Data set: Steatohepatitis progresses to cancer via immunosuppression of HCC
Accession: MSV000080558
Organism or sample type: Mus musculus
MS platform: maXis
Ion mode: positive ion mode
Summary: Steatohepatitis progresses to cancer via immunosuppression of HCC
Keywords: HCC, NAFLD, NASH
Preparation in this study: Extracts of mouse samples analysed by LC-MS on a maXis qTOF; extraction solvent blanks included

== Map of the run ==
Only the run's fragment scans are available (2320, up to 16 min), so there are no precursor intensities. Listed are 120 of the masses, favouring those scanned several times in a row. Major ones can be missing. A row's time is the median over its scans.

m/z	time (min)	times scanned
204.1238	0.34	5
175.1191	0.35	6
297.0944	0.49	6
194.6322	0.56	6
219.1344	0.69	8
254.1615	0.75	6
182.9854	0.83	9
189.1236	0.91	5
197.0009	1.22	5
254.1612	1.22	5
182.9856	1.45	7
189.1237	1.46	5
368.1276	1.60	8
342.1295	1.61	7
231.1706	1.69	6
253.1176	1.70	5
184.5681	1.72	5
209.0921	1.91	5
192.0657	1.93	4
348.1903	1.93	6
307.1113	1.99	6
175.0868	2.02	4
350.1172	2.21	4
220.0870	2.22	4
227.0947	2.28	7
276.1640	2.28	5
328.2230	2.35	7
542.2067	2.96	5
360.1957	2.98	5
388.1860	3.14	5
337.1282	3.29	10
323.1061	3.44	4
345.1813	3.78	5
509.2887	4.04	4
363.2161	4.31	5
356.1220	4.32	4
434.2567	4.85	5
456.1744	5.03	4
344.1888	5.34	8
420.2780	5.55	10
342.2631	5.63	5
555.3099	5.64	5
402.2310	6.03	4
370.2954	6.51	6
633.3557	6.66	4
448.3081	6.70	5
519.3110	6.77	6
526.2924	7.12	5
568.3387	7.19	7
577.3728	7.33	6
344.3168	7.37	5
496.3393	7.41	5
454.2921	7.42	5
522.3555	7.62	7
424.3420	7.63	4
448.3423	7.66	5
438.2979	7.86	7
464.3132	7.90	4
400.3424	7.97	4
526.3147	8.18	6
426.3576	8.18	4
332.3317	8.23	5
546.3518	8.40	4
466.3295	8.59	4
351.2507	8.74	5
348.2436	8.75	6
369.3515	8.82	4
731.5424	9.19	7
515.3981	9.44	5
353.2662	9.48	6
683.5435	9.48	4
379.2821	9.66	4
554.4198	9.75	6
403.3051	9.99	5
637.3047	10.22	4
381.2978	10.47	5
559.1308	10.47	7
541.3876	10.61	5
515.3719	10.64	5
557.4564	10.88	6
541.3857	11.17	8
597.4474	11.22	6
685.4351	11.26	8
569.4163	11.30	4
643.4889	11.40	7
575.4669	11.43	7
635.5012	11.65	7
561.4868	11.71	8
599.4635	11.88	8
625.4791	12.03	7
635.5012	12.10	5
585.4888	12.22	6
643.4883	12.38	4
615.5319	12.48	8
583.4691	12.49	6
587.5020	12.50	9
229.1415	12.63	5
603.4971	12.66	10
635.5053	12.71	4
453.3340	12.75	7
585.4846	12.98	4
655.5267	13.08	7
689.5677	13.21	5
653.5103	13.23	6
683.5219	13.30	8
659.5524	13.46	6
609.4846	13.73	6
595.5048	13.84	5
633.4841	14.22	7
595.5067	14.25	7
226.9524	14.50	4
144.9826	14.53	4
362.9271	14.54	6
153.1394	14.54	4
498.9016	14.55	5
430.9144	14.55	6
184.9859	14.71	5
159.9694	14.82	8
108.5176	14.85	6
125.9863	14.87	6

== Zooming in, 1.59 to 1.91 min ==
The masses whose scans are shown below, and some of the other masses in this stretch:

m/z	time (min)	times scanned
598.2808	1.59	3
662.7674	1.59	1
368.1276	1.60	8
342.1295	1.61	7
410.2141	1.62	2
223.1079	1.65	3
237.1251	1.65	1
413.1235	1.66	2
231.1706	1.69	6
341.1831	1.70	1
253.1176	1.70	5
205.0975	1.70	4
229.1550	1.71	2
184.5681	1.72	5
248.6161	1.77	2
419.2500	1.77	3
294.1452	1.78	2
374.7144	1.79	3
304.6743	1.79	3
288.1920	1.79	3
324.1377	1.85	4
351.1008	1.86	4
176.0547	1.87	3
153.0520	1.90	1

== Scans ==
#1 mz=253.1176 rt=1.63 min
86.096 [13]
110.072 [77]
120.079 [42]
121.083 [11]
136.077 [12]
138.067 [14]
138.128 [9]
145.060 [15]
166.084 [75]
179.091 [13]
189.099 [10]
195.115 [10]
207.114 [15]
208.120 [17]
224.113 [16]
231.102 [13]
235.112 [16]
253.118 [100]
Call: Likely formula C12H16N2O4 ([M+H]+, ion C12H17N2O4+). Confidence 0.82. Likely class: Carboxylic acids and derivatives.
Candidates for C12H16N2O4 [M+H]+, with the chance of each: Ser-phe, NC(CO)C(=O)NC(Cc1ccccc1)C(=O)O, p=0.14 | none of these, p=0.86
Peak assignments: 86.096: C5H12N+ (C7H5NO4 lost) | 120.079: C8H10N+ (C4H7NO4 lost) | 136.077: C8H10NO+ (C4H7NO3 lost) | 138.128: C9H16N+ (C3HNO4 lost) | 145.060: C5H9N2O3+ (C7H8O lost) | 166.084: C9H12NO2+ (C3H5NO2 lost) | 207.114: C11H15N2O2+ (CH2O2 lost) | 253.118: C12H17N2O4+ precursor

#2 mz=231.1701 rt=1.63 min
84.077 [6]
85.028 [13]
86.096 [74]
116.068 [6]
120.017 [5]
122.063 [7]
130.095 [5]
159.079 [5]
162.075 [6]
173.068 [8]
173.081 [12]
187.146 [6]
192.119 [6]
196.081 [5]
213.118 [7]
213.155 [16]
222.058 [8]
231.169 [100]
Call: Likely formula C11H22N2O3 ([M+H]+, ion C11H23N2O3+). Confidence 0.82. Likely class: Carboxylic acids and derivatives.
Peak assignments: 85.028: C4H5O2+ (C7H18N2O lost) | 86.096: C5H12N+ (C6H11NO3 lost) | 231.169: C11H23N2O3+ precursor

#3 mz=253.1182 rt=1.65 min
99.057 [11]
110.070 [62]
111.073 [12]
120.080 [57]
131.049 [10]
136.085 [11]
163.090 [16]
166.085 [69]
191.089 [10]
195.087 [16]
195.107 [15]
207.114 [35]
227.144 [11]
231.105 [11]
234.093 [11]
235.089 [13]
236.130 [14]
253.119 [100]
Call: Tentatively Ser-phe, NC(CO)C(=O)NC(Cc1ccccc1)C(=O)O or a related isomer (C12H16N2O4, [M+H]+).

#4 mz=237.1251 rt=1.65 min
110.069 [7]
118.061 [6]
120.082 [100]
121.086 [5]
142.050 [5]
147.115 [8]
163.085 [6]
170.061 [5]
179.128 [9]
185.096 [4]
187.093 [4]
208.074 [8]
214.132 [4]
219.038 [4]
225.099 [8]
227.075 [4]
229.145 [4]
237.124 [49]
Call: Ion formula probably C12H17N2O3+. Confidence 0.60.
Peak assignments: 120.082: C8H10N+ (C4H7NO3 lost) | 142.050: C6H8NO3+ (C6H9N lost) | 147.115: C11H15+ (CH2N2O3 lost) | 163.085: C9H11N2O+ (C3H6O2 lost) | 170.061: C11H8NO+ | 237.124: C12H17N2O3+ precursor

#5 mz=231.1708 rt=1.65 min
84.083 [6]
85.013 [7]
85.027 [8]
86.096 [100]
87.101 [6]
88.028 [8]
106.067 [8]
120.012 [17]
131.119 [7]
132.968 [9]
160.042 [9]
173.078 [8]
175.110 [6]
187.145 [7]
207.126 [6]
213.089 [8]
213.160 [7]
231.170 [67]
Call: Likely formula C11H22N2O3 ([M+H]+, ion C11H23N2O3+). Confidence 0.86. Likely class: Carboxylic acids and derivatives.
Peak assignments: 85.027: C4H5O2+ (C7H18N2O lost) | 86.096: C5H12N+ (C6H11NO3 lost) | 106.067: C7H8N+ | 131.119: C6H15N2O+ (C5H8O2 lost) | 187.145: C9H19N2O2+ (C2H4O lost) | 213.160: C11H21N2O2+ (H2O lost) | 231.170: C11H23N2O3+ precursor

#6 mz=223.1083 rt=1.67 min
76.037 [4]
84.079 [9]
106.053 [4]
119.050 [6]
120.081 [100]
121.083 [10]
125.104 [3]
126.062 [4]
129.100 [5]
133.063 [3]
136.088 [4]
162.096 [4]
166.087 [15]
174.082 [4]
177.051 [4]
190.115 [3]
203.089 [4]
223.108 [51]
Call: Likely formula C11H14N2O3 ([M+H]+, ion C11H15N2O3+). Confidence 0.80.
Candidates for C11H14N2O3 [M+H]+, with the chance of each: Glycyl-phenylalanine, NCC(=O)NC(Cc1ccccc1)C(=O)O, p=0.23 | 2-(methylcarbamoylamino)-3-phenylpropanoic acid, CNC(=O)NC(Cc1ccccc1)C(=O)O, p=0.06 | none of these, p=0.71
Peak assignments: 84.079: C5H10N+ (C6H5NO3 lost) | 119.050: C8H7O+ (C3H8N2O2 lost) | 120.081: C8H10N+ (C3H5NO3 lost) | 166.087: C9H12NO2+ (C2H3NO lost) | 223.108: C11H15N2O3+ precursor

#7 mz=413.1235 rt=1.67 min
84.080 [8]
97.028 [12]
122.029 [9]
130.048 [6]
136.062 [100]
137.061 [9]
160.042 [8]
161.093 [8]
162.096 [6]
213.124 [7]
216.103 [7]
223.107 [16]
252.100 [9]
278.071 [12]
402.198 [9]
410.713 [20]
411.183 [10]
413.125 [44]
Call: Likely formula C15H20N6O6S ([M+H]+, ion C15H21N6O6S+). Confidence 0.93. Likely class: 5'-deoxyribonucleosides. This scan alone may not settle the call.
Candidates for C15H20N6O6S [M+H]+, with the chance of each: CC(=O)NC(CSCC1OC(n2cnc3c(N)ncnc32)C(O)C1O)C(=O)O (in silico), p=0.19 | none of these, p=0.81
Peak assignments: 84.080: C5H10N+ | 97.028: C5H5O2+ | 160.042: C6H10NO2S+ | 161.093: C6H13N2O3+ | 162.096: C7H16NOS+ | 213.124: C10H17N2O3+ (C5H4N4O3S lost) | 223.107: C11H15N2O3+ (C4H6N4O3S lost) | 413.125: C15H21N6O6S+ precursor

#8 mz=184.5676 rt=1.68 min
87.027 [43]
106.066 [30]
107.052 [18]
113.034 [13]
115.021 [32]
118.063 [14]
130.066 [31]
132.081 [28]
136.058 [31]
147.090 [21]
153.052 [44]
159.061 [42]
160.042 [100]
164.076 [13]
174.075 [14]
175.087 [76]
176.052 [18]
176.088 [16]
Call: No confident match or formula.

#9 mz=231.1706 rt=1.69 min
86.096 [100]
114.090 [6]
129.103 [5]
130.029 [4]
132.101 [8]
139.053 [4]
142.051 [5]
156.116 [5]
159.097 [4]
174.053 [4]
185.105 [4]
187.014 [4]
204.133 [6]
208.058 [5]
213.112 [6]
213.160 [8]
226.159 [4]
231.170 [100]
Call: Likely formula C11H22N2O3 ([M+H]+, ion C11H23N2O3+). Confidence 0.83. Likely class: Carboxylic acids and derivatives.
Peak assignments: 86.096: C5H12N+ (C6H11NO3 lost) | 114.090: C6H12NO+ (C5H11NO2 lost) | 129.103: C6H13N2O+ (C5H10O2 lost) | 132.101: C6H14NO2+ (C5H9NO lost) | 213.160: C11H21N2O2+ (H2O lost) | 231.170: C11H23N2O3+ precursor

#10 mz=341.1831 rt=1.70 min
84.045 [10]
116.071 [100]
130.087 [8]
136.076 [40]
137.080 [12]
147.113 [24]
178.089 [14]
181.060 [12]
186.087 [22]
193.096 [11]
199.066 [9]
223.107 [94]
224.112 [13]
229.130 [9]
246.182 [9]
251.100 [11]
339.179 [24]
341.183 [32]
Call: Fragments with one fitting formula: 116.071 C5H10NO2+, 84.045 C4H6NO+.

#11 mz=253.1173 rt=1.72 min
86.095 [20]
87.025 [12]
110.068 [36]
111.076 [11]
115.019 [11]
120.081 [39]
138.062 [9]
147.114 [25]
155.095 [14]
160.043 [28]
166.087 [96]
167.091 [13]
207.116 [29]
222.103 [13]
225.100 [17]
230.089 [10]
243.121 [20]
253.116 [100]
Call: Ion formula probably C12H17N2O4+. Confidence 0.61. Likely class: Carboxylic acids and derivatives.
Candidates for C12H16N2O4 [M+H]+, with the chance of each: Ser-phe, NC(CO)C(=O)NC(Cc1ccccc1)C(=O)O, p=0.14 | none of these, p=0.86
Peak assignments: 86.095: C5H12N+ (C7H5NO4 lost) | 120.081: C8H10N+ (C4H7NO4 lost) | 166.087: C9H12NO2+ (C3H5NO2 lost) | 253.116: C12H17N2O4+ precursor

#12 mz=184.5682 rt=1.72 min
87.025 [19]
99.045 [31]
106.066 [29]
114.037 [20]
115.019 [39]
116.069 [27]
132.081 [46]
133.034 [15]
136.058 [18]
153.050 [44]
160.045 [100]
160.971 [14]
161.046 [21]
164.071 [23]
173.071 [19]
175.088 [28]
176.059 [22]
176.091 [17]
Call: Unassigned.

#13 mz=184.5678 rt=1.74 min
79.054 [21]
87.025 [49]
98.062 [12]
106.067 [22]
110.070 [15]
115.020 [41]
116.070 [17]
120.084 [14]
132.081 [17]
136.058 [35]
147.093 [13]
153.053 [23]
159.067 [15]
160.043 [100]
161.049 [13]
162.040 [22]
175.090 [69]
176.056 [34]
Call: No annotation.

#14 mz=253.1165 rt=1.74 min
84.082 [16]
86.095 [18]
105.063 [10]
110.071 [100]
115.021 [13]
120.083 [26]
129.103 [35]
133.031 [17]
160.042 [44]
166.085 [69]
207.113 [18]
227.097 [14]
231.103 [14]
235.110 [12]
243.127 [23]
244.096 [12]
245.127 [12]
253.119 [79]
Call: Tentatively Ser-phe, NC(CO)C(=O)NC(Cc1ccccc1)C(=O)O or a related isomer (C12H16N2O4, [M+H]+). This scan alone may not settle the call. Confidence 0.54.
Candidates for C12H16N2O4 [M+H]+, with the chance of each: Ser-phe, NC(CO)C(=O)NC(Cc1ccccc1)C(=O)O, p=0.19 | none of these, p=0.81
Peak assignments: 84.082: C5H10N+ (C7H7NO4 lost) | 86.095: C5H12N+ (C7H5NO4 lost) | 129.103: C6H13N2O+ (C6H4O3 lost) | 166.085: C9H12NO2+ (C3H5NO2 lost) | 207.113: C11H15N2O2+ (CH2O2 lost) | 253.119: C12H17N2O4+ precursor

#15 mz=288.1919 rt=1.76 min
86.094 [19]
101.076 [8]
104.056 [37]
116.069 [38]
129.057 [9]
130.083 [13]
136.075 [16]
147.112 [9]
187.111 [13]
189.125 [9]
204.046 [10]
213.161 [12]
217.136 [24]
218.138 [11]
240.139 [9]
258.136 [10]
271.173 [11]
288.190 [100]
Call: Ion formula probably C13H26N3O4+. This scan alone may not settle the call.

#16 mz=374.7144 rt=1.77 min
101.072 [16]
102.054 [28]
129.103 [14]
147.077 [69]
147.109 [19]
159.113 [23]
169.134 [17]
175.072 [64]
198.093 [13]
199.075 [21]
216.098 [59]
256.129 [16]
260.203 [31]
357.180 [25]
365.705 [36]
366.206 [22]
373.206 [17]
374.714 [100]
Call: Fragments with one fitting formula: 102.054 C4H8NO2+, 101.072 C4H9N2O+.

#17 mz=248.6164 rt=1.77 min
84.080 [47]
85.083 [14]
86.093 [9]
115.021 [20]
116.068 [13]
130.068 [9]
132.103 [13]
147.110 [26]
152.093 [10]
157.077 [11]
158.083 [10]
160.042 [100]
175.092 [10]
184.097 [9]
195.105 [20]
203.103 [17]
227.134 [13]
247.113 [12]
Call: No confident match or formula.

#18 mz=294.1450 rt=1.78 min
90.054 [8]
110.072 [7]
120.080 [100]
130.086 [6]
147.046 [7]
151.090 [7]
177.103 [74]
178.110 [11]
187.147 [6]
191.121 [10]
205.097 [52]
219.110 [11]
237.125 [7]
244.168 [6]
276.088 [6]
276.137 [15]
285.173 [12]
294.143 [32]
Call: Likely formula C14H19N3O4 ([M+H]+, ion C14H20N3O4+). Confidence 0.84.
Candidates for C14H19N3O4 [M+H]+, with the chance of each: Gly-Phe-Ala, CC(NC(=O)C(Cc1ccccc1)NC(=O)CN)C(=O)O, p=0.18 | Phe-Gly-Ala, CC(NC(=O)CNC(=O)C(N)Cc1ccccc1)C(=O)O, p=0.16 | NCC(=O)NC(Cc1ccccc1)C(=O)NCCC(=O)O (in silico), p=0.04 | none of these, p=0.62
Peak assignments: 90.054: C3H8NO2+ | 110.072: C5H8N3+ (C9H12O4 lost) | 120.080: C8H10N+ (C6H10N2O4 lost) | 130.086: C6H12NO2+ (C8H8N2O2 lost) | 147.046: C9H7O2+ (C5H13N3O2 lost) | 177.103: C10H13N2O+ (C4H7NO3 lost) | 205.097: C11H13N2O2+ (C3H7NO2 lost) | 237.125: C12H17N2O3+ (C2H3NO lost) | 276.137: C14H18N3O3+ (H2O lost) | 294.143: C14H20N3O4+ precursor

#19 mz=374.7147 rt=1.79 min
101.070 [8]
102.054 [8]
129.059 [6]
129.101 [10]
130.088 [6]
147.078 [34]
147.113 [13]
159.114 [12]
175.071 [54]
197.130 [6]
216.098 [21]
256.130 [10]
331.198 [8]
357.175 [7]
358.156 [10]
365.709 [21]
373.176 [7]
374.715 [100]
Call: Fragments with one fitting formula: 102.054 C4H8NO2+, 101.070 C4H9N2O+.

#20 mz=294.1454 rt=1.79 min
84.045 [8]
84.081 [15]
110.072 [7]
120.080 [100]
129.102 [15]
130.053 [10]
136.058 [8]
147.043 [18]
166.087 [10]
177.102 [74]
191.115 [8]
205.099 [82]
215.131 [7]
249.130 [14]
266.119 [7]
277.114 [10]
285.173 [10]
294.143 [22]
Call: Ion formula probably C14H20N3O4+. Confidence 0.63.
Candidates for C14H19N3O4 [M+H]+, with the chance of each: Phe-Gly-Ala, CC(NC(=O)CNC(=O)C(N)Cc1ccccc1)C(=O)O, p=0.05 | Gly-Phe-Ala, CC(NC(=O)C(Cc1ccccc1)NC(=O)CN)C(=O)O, p=0.05 | Ala-Gly-Phe, CC(N)C(=O)NCC(=O)NC(Cc1ccccc1)C(=O)O, p=0.03 | none of these, p=0.87
Peak assignments: 84.045: C4H6NO+ | 84.081: C5H10N+ | 110.072: C5H8N3+ (C9H12O4 lost) | 120.080: C8H10N+ (C6H10N2O4 lost) | 129.102: C6H13N2O+ (C8H7NO3 lost) | 147.043: C9H7O2+ (C5H13N3O2 lost) | 166.087: C9H12NO2+ (C5H8N2O2 lost) | 177.102: C10H13N2O+ (C4H7NO3 lost) | 205.099: C11H13N2O2+ (C3H7NO2 lost) | 294.143: C14H20N3O4+ precursor

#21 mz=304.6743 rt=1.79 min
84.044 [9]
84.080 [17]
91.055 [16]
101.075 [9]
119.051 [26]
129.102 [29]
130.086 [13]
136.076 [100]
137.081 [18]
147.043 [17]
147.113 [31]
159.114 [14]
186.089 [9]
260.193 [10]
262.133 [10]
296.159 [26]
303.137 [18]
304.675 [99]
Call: Fragments with one fitting formula: 91.055 C7H7+, 84.080 C5H10N+. Possible markers: 91.055 (benzyl or tropylium), 84.080 (lysine or pipecolate immonium).

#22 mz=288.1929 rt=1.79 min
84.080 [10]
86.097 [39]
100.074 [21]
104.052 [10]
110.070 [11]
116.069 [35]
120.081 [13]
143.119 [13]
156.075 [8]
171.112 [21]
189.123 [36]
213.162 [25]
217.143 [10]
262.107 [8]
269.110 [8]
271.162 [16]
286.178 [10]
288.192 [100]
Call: Ion formula probably C13H26N3O4+. This scan alone may not settle the call. Confidence 0.72.
Peak assignments: 84.080: C5H10N+ | 86.097: C5H12N+ | 100.074: C5H10NO+ (C8H16N2O3 lost) | 110.070: C5H8N3+ (C8H18O4 lost) | 116.069: C5H10NO2+ (C8H16N2O2 lost) | 120.081: C8H10N+ | 143.119: C7H15N2O+ (C6H11NO3 lost) | 156.075: C6H10N3O2+ (C7H16O2 lost) | 171.112: C8H15N2O2+ (C5H11NO2 lost) | 189.123: C8H17N2O3+ (C5H9NO lost) | 213.162: C11H21N2O2+ (C2H5NO2 lost) | 217.143: C11H21O4+ (C2H5N3 lost) | 288.192: C13H26N3O4+ precursor

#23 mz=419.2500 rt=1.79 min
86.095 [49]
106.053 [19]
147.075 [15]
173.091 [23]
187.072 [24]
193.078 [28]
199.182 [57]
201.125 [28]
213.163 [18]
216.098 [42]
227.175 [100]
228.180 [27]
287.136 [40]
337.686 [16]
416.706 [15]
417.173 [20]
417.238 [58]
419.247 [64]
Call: Likely formula C18H34N4O7 ([M+H]+, ion C18H35N4O7+). Confidence 0.93. Likely class: Polypeptides. This scan alone may not settle the call.
Peak assignments: 86.095: C5H12N+ | 147.075: C5H11N2O3+ | 173.091: C7H13N2O3+ | 187.072: C7H11N2O4+ | 199.182: C11H23N2O+ | 201.125: C9H17N2O3+ | 213.163: C16H21+ | 216.098: C8H14N3O4+ | 227.175: C12H23N2O2+ (C6H12N2O5 lost) | 419.247: C18H35N4O7+ precursor

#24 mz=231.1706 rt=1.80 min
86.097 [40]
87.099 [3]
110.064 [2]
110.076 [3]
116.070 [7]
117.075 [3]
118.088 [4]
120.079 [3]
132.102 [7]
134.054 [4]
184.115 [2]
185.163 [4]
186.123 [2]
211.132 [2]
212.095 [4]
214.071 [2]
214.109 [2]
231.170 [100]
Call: Likely formula C11H22N2O3 ([M+H]+, ion C11H23N2O3+). Confidence 0.93. Likely class: Carboxylic acids and derivatives. This scan alone may not settle the call.
Peak assignments: 86.097: C5H12N+ (C6H11NO3 lost) | 116.070: C5H10NO2+ (C6H13NO lost) | 132.102: C6H14NO2+ (C5H9NO lost) | 185.163: C10H21N2O+ (CH2O2 lost) | 231.170: C11H23N2O3+ precursor

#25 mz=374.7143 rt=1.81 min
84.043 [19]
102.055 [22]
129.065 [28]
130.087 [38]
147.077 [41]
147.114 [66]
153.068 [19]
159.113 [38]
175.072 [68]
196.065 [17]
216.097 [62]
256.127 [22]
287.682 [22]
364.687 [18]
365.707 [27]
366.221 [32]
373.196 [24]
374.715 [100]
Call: Fragments with one fitting formula: 102.055 C4H8NO2+.

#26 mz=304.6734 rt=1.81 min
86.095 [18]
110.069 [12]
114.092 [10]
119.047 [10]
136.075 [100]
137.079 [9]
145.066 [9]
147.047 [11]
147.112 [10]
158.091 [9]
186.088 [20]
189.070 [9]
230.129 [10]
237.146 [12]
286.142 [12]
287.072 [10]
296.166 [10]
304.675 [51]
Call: Fragments with one fitting formula: 86.095 C5H12N+. Possible markers: 86.095 (leucine or isoleucine immonium).

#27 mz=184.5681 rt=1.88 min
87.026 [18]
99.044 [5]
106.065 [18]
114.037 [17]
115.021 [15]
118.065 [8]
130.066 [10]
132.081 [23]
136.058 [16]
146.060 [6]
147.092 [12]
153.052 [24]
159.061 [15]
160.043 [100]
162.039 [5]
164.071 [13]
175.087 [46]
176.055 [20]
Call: Unknown.

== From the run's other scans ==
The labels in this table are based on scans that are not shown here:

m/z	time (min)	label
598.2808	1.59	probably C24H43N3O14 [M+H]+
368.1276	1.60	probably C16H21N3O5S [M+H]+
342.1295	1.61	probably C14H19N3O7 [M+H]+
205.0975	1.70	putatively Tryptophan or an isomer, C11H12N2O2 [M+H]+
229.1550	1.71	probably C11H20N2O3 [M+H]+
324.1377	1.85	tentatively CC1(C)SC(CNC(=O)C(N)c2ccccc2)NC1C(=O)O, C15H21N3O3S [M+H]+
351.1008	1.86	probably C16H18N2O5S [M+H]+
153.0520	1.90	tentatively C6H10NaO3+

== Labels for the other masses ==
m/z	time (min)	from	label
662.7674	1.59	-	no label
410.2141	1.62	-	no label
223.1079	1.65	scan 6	probably C11H14N2O3 [M+H]+
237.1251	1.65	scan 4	tentatively C12H17N2O3+
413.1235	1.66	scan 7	probably C15H20N6O6S [M+H]+
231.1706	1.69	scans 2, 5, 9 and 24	probably C11H22N2O3 [M+H]+
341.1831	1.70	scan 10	no label
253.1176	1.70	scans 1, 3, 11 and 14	tentatively Ser-phe or an isomer, C12H16N2O4 [M+H]+
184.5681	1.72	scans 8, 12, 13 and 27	no label
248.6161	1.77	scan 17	no label
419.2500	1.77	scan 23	probably C18H34N4O7 [M+H]+
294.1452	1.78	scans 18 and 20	probably C14H19N3O4 [M+H]+
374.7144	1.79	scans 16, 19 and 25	no label
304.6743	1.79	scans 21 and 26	no label
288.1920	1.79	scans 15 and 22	tentatively C13H26N3O4+
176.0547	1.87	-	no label